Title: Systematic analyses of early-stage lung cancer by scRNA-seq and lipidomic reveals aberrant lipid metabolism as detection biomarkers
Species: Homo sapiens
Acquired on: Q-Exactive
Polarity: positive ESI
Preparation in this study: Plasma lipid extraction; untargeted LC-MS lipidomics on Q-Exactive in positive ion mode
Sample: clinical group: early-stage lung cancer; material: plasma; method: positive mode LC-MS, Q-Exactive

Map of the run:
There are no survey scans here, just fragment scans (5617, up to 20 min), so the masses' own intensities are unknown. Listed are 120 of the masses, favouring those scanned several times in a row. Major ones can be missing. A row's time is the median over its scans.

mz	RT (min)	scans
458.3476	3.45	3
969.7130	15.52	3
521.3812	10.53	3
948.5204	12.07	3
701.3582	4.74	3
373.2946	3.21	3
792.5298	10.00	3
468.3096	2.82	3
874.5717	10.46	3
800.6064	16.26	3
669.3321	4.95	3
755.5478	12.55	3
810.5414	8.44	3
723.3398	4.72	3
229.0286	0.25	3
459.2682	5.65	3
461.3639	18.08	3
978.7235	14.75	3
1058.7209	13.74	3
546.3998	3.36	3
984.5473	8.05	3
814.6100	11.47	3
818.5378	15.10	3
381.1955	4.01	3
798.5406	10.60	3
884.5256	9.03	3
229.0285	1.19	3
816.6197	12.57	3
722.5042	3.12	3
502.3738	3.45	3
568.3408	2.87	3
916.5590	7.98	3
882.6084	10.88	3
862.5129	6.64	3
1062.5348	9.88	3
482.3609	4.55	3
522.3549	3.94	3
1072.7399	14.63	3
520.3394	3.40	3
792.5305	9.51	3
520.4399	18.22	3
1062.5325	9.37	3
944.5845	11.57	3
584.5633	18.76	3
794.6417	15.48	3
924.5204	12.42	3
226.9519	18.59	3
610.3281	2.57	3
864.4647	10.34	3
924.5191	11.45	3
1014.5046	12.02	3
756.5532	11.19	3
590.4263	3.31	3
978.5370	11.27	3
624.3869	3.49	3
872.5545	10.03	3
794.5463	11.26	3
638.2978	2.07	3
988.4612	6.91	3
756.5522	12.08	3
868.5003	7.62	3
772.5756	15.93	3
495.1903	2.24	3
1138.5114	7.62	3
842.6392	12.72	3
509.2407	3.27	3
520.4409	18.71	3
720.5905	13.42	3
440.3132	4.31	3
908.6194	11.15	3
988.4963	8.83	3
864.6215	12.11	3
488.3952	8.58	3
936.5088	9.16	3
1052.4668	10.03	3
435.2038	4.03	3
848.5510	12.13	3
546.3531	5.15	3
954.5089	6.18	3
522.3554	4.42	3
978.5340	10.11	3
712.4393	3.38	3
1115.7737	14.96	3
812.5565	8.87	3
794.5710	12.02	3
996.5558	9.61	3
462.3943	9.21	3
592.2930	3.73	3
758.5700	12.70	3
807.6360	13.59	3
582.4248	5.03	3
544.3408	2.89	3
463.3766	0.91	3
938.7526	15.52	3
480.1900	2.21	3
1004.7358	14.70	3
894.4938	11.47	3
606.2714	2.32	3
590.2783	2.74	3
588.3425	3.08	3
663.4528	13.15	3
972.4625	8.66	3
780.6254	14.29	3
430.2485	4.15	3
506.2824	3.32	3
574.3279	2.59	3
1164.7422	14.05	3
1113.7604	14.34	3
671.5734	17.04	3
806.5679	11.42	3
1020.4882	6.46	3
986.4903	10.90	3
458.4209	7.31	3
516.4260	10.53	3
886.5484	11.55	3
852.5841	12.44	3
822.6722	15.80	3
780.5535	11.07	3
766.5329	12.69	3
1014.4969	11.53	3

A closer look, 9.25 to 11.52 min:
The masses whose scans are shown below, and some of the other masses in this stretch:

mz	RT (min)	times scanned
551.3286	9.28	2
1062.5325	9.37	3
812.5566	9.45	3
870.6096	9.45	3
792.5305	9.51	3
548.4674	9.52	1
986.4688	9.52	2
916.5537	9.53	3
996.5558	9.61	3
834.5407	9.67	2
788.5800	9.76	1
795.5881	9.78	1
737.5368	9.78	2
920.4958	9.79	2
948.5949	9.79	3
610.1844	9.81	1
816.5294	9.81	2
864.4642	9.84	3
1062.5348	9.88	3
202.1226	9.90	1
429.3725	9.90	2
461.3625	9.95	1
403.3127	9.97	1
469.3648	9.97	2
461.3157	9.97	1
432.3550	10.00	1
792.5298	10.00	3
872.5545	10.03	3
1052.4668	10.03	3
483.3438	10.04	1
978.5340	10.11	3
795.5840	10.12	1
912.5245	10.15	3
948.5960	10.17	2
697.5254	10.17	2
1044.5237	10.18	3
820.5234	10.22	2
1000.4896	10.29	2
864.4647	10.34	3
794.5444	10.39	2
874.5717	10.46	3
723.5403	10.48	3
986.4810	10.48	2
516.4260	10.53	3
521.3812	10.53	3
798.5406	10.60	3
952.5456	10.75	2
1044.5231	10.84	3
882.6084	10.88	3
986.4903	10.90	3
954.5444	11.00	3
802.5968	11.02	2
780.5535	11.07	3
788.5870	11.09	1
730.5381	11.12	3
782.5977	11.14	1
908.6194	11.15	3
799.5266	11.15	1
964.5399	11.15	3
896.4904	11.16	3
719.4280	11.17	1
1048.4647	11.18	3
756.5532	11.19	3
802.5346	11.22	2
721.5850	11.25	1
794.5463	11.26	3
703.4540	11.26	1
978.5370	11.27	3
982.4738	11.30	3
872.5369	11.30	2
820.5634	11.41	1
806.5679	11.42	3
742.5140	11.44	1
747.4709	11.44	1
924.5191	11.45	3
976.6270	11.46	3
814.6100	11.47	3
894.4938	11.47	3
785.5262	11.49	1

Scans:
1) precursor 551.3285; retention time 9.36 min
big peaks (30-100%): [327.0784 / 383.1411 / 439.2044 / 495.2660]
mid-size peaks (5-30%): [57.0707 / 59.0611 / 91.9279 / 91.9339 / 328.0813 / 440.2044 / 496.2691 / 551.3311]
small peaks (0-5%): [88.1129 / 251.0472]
Tentatively bis(2,4-ditert-butylphenyl) phenyl phosphate, CC(C)(C)c1ccc(OP(=O)(Oc2ccccc2)Oc2ccc(C(C)(C)C)cc2C(C)(C)C)c(C(C)(C)C)c1 (C34H47O4P, [M+H]+). (p = 0.68). Class: Organic phosphoric acids and derivatives.
Peak formulas, by exact mass: 551.3311 C34H48O4P+ (precursor) | 495.2660 C30H40O4P+ (C4H8 lost) | 439.2044 C26H32O4P+ | 383.1411 C22H24O4P+ | 327.0784 C18H16O4P+ | 251.0472 C12H12O4P+ | 57.0707 C4H9+
Chance of each structure for C34H47O4P [M+H]+: bis(2,4-ditert-butylphenyl) phenyl phosphate, CC(C)(C)c1ccc(OP(=O)(Oc2ccccc2)Oc2ccc(C(C)(C)C)cc2C(C)(C)C)c(C(C)(C)C)c1, p=68% | something else, p=32%

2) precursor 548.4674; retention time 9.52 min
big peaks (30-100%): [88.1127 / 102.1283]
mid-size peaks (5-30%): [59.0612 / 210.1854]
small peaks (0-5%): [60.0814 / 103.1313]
Small ions: 102.1283 C6H16N+, 88.1127 C5H14N+. Ranked ion formulas (unconfirmed): C34H62NO4+ 0.62.

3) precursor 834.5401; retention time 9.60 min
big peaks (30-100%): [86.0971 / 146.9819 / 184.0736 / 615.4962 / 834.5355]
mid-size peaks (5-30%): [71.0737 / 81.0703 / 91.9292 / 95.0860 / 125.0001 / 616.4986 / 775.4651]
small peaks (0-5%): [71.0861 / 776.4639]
Small ions: 95.0860 C7H11+, 86.0971 C5H12N+, 81.0703 C6H9+.

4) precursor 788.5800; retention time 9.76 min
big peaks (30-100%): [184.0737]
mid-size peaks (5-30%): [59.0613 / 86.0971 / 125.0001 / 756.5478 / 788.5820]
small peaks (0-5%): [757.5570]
Best ion formula, uncertain: C43H83NO9P+.
Peak formulas, by exact mass: 788.5820 C43H83NO9P+ (precursor) | 125.0001 C2H6O4P+ | 86.0971 C5H12N+

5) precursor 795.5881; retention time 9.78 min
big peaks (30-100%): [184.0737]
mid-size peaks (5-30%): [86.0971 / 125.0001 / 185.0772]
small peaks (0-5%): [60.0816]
Probably PC 33:1;O2, C41H80NO10P, as [M+NH4]+. (p = 0.77).
Peak formulas, by exact mass: 125.0001 C2H6O4P+ | 86.0971 C5H12N+

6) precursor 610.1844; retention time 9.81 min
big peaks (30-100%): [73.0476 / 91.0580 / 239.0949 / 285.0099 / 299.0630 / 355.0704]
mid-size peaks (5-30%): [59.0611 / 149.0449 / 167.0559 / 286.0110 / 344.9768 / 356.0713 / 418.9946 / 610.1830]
Likely siloxane background ion. (p = 0.95)

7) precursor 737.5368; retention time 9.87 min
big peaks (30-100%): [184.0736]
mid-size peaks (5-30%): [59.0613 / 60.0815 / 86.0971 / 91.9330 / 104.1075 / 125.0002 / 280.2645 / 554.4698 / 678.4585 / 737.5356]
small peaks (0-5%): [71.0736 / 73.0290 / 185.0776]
Small ions: 104.1075 C5H14NO+, 86.0971 C5H12N+, 60.0815 C3H10N+, 59.0613 C2H7N2+.

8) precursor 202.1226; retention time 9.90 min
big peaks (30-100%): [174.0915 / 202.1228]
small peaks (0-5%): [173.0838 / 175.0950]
Tentatively 6-ethoxy-2,4-dimethylquinoline, CCOc1ccc2nc(C)cc(C)c2c1 (C13H15NO, [M+H]+). (p = 0.67). Class: Quinolines and derivatives.
Peak formulas, by exact mass: 202.1228 C13H16NO+ (precursor) | 174.0915 C11H12NO+ (C2H4 lost)
Chance of each structure for C13H15NO [M+H]+: 6-ethoxy-2,4-dimethylquinoline, CCOc1ccc2nc(C)cc(C)c2c1, p=67% | something else, p=33%

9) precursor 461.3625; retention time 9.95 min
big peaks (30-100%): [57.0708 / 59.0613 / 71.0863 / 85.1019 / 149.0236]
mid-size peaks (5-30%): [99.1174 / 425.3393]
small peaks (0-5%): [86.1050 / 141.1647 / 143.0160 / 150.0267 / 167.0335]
[M+H]+ of C29H48O4; a weak lead is CC(C)CCCCCCCCOC(=O)c1ccccc1C(=O)OCCCCCCCC(C)C or something close to it. (p = 0.51). Class: Benzene and substituted derivatives.
Peak formulas, by exact mass: 149.0236 C8H5O3+ | 99.1174 C7H15+ | 85.1019 C6H13+ | 71.0863 C5H11+ | 57.0708 C4H9+
Chance of each structure for C29H48O4 [M+H]+: CC(C)CCCCCCCCOC(=O)c1ccccc1C(=O)OCCCCCCCC(C)C, p=10% | 1-O-decyl 2-O-undecyl benzene-1,2-dicarboxylate, CCCCCCCCCCCOC(=O)c1ccccc1C(=O)OCCCCCCCCCC, p=8% | CC(C)CCCCCCCCCCOC(=O)c1ccccc1C(=O)OCCCCCC(C)C, p=5% | 1-O-decyl 2-O-(9-methyldecyl) benzene-1,2-dicarboxylate, CCCCCCCCCCOC(=O)c1ccccc1C(=O)OCCCCCCCCC(C)C, p=4% | 2-O-(8-methylnonyl) 1-O-undecyl benzene-1,2-dicarboxylate, CCCCCCCCCCCOC(=O)c1ccccc1C(=O)OCCCCCCCC(C)C, p=3% | something else, p=70%

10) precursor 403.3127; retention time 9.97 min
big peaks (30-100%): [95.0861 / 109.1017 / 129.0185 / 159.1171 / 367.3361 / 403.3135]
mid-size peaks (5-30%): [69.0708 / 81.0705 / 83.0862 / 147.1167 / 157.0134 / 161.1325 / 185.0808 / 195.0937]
Mass differences fit HCl to 367.3361. Small ions: 161.1325 C12H17+, 159.1171 C12H15+, 109.1017 C8H13+, 95.0861 C7H11+, 83.0862 C6H11+, 81.0705 C6H9+, 69.0708 C5H9+.

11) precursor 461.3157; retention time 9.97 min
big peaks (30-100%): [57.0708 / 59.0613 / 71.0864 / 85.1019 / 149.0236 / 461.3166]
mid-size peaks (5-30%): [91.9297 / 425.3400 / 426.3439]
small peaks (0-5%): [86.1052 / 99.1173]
Mass differences fit HCl to 425.3400. Small ions: 85.1019 C6H13+, 71.0864 C5H11+, 59.0613 C2H7N2+, 57.0708 C4H9+. Ranked ion formulas (unconfirmed): C22H45N4O4S+ 0.09.

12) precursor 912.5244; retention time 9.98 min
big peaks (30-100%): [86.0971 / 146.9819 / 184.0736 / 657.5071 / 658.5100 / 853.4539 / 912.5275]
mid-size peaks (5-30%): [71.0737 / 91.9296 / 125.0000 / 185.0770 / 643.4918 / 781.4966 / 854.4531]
Mass differences fit C3H9N to 853.4539. Small ions: 86.0971 C5H12N+.

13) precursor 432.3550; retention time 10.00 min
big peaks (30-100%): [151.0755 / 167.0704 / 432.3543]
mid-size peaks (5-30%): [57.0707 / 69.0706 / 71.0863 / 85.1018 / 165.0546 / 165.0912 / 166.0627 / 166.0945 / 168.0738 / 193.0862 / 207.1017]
Small ions: 85.1018 C6H13+, 71.0863 C5H11+, 69.0706 C5H9+, 57.0707 C4H9+.

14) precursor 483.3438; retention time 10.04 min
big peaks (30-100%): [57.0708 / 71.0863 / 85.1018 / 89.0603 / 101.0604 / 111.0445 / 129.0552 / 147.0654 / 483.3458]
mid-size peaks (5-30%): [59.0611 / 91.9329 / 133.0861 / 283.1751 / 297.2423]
Best ion formula, uncertain: C24H52O7P+. Possibly formed in the source. (p = 0.50).
Peak formulas, by exact mass: 483.3458 C24H52O7P+ (precursor) | 147.0654 C6H11O4+ | 129.0552 C6H9O3+ | 111.0445 C6H7O2+ | 101.0604 C5H9O2+ | 85.1018 C6H13+ | 71.0863 C5H11+ | 57.0708 C4H9+

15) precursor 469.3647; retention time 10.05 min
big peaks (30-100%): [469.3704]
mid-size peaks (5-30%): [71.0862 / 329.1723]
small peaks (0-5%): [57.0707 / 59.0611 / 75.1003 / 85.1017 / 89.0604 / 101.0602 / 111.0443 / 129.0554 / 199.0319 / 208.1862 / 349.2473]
Best ion formula, uncertain: C31H49O3+. The call may need more than this one scan. (p = 0.55).
Peak formulas, by exact mass: 469.3704 C31H49O3+ (precursor) | 129.0554 C6H9O3+ | 111.0443 C6H7O2+ | 101.0602 C5H9O2+ | 85.1017 C6H13+ | 71.0862 C5H11+ | 57.0707 C4H9+

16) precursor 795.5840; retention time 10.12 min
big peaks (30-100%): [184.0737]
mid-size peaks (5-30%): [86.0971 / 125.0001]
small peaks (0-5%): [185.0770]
Probably PC 33:1;O2, C41H80NO10P, as [M+NH4]+. (p = 0.77).
Peak formulas, by exact mass: 125.0001 C2H6O4P+ | 86.0971 C5H12N+

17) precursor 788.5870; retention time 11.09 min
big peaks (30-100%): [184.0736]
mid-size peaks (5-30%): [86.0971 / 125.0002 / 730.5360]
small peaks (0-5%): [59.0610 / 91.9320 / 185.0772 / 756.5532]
Best ion formula, uncertain: C42H83N3O8P+. (p = 0.67).
Peak formulas, by exact mass: 125.0002 C2H6O4P+ | 86.0971 C5H12N+

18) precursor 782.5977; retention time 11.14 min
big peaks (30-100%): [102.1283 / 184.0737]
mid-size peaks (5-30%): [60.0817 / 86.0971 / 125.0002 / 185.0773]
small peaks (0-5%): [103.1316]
Small ions: 102.1283 C6H16N+, 86.0971 C5H12N+, 60.0817 C3H10N+.

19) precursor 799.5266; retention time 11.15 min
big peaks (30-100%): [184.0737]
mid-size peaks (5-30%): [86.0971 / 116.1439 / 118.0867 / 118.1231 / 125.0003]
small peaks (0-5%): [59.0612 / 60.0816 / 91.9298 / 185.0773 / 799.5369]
Small ions: 118.1231 C6H16NO+, 118.0867 C5H12NO2+, 116.1439 C7H18N+, 86.0971 C5H12N+.

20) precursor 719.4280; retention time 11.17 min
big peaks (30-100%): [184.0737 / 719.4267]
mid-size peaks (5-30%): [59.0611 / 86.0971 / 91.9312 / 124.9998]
Small ions: 86.0971 C5H12N+, 59.0611 C2H7N2+.

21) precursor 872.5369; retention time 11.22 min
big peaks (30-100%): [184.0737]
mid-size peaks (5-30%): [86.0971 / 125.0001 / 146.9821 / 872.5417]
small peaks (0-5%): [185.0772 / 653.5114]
Best ion formula, uncertain: C47H80NNaO10P+. This ion alone may not settle the call. (p = 0.68).
Peak formulas, by exact mass: 872.5417 C47H80NNaO10P+ (precursor) | 146.9821 C2H5NaO4P+ | 86.0971 C5H12N+

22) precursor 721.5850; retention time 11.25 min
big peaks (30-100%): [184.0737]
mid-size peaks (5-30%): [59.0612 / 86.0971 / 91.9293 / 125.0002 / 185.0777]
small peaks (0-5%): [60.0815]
Tentatively the lipid SM 34:0;O3 (C39H81N2O7P, [M+H]+). A better scan would help confirm this. (p = 0.69).
Peak formulas, by exact mass: 125.0002 C2H6O4P+ | 86.0971 C5H12N+ | 60.0815 C3H10N+ | 59.0612 C2H7N2+

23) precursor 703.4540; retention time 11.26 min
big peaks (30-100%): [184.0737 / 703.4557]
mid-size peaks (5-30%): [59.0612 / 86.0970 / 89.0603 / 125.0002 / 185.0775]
Small ions: 89.0603 C4H9O2+, 86.0970 C5H12N+, 59.0612 C2H7N2+.

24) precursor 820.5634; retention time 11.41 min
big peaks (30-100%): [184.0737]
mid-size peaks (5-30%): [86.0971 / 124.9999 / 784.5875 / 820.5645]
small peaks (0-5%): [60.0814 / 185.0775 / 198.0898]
Best ion formula, uncertain: C47H81NO8P+.

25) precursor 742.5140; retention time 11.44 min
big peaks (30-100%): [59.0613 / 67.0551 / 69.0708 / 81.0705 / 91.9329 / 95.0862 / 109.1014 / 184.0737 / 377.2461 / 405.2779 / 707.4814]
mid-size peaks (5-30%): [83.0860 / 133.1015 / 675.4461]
Mass differences fit H2O + NH3 to 707.4814. Small ions: 133.1015 C10H13+, 109.1014 C8H13+, 95.0862 C7H11+, 83.0860 C6H11+, 81.0705 C6H9+, 69.0708 C5H9+, 67.0551 C5H7+, 59.0613 C2H7N2+.

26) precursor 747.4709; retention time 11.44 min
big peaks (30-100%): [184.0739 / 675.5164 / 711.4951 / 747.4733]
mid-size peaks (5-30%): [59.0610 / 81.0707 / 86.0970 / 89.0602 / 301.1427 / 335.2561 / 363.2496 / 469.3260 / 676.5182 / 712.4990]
Mass differences fit HCl to 711.4951. Small ions: 89.0602 C4H9O2+, 86.0970 C5H12N+, 81.0707 C6H9+, 59.0610 C2H7N2+.

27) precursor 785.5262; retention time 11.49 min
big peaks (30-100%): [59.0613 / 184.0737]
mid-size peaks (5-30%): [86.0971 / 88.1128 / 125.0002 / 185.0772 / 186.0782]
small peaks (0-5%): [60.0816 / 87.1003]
Small ions: 88.1128 C5H14N+, 86.0971 C5H12N+, 59.0613 C2H7N2+.

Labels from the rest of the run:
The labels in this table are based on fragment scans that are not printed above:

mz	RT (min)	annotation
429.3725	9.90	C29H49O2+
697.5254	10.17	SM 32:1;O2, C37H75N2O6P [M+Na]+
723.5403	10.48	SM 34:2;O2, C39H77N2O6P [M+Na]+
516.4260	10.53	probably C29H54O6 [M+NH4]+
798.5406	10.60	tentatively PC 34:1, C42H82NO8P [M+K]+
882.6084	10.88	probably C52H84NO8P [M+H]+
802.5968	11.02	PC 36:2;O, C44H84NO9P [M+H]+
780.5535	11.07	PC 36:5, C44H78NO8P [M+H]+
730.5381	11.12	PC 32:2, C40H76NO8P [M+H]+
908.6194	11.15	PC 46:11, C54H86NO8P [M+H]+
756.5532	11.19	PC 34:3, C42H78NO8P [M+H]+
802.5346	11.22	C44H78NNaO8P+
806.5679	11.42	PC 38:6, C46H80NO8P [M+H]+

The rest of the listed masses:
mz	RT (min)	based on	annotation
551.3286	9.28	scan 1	tentatively bis(2,4-ditert-butylphenyl) phenyl phosphate, C34H47O4P [M+H]+, usually a lab contaminant
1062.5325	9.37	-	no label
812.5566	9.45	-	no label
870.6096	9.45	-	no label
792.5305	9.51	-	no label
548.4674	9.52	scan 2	no label
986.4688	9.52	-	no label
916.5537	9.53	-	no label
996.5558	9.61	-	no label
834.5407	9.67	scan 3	no label
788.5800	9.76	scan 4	tentatively C43H83NO9P+
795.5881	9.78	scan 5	likely PC 33:1;O2, C41H80NO10P [M+NH4]+
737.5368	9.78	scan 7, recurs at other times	no label (perhaps background, or a peak's tail)
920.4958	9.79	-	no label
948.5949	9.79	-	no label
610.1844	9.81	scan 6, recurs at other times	probably a siloxane background ion (perhaps background, or a peak's tail)
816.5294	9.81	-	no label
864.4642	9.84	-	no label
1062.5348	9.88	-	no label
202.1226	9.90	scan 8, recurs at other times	tentatively 6-ethoxy-2,4-dimethylquinoline, C13H15NO [M+H]+ (perhaps background, or a peak's tail)
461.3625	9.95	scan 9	tentatively CC(C)CCCCCCCCOC(=O)c1ccccc1C(=O)OCCCCCCCC(C)C or an isomer, C29H48O4 [M+H]+, usually a lab contaminant
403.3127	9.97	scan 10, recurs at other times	no label (perhaps background, or a peak's tail)
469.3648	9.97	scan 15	tentatively C31H49O3+
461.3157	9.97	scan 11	no label
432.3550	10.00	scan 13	no label
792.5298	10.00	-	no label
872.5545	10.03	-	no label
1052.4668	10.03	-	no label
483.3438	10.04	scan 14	tentatively C24H52O7P+
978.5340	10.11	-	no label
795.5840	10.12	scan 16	likely PC 33:1;O2, C41H80NO10P [M+NH4]+
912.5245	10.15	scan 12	no label
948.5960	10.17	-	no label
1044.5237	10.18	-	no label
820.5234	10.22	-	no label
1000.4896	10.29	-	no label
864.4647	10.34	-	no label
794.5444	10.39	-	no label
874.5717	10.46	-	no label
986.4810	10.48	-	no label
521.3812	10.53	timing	probably [M+Na]+ of the molecule that gives 516.4260 (C29H54O6)
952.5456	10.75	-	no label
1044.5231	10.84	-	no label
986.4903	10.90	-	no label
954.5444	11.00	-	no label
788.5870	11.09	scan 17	tentatively C42H83N3O8P+
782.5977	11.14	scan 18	no label
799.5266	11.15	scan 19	no label
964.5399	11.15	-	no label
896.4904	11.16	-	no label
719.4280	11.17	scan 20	no label
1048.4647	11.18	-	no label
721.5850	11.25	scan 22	tentatively SM 34:0;O3, C39H81N2O7P [M+H]+
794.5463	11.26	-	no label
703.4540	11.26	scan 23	no label
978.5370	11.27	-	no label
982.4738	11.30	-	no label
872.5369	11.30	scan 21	tentatively C47H80NNaO10P+
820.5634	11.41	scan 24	perhaps an isotope peak of C47H81NO8P+
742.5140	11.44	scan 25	no label
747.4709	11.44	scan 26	no label
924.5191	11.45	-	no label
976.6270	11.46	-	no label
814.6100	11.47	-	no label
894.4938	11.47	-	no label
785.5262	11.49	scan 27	no label

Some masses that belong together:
- At 10.53 min, 2 masses probably come from one molecule, C29H54O6: 516.4260 [M+NH4]+ and 521.3812 [M+Na]+.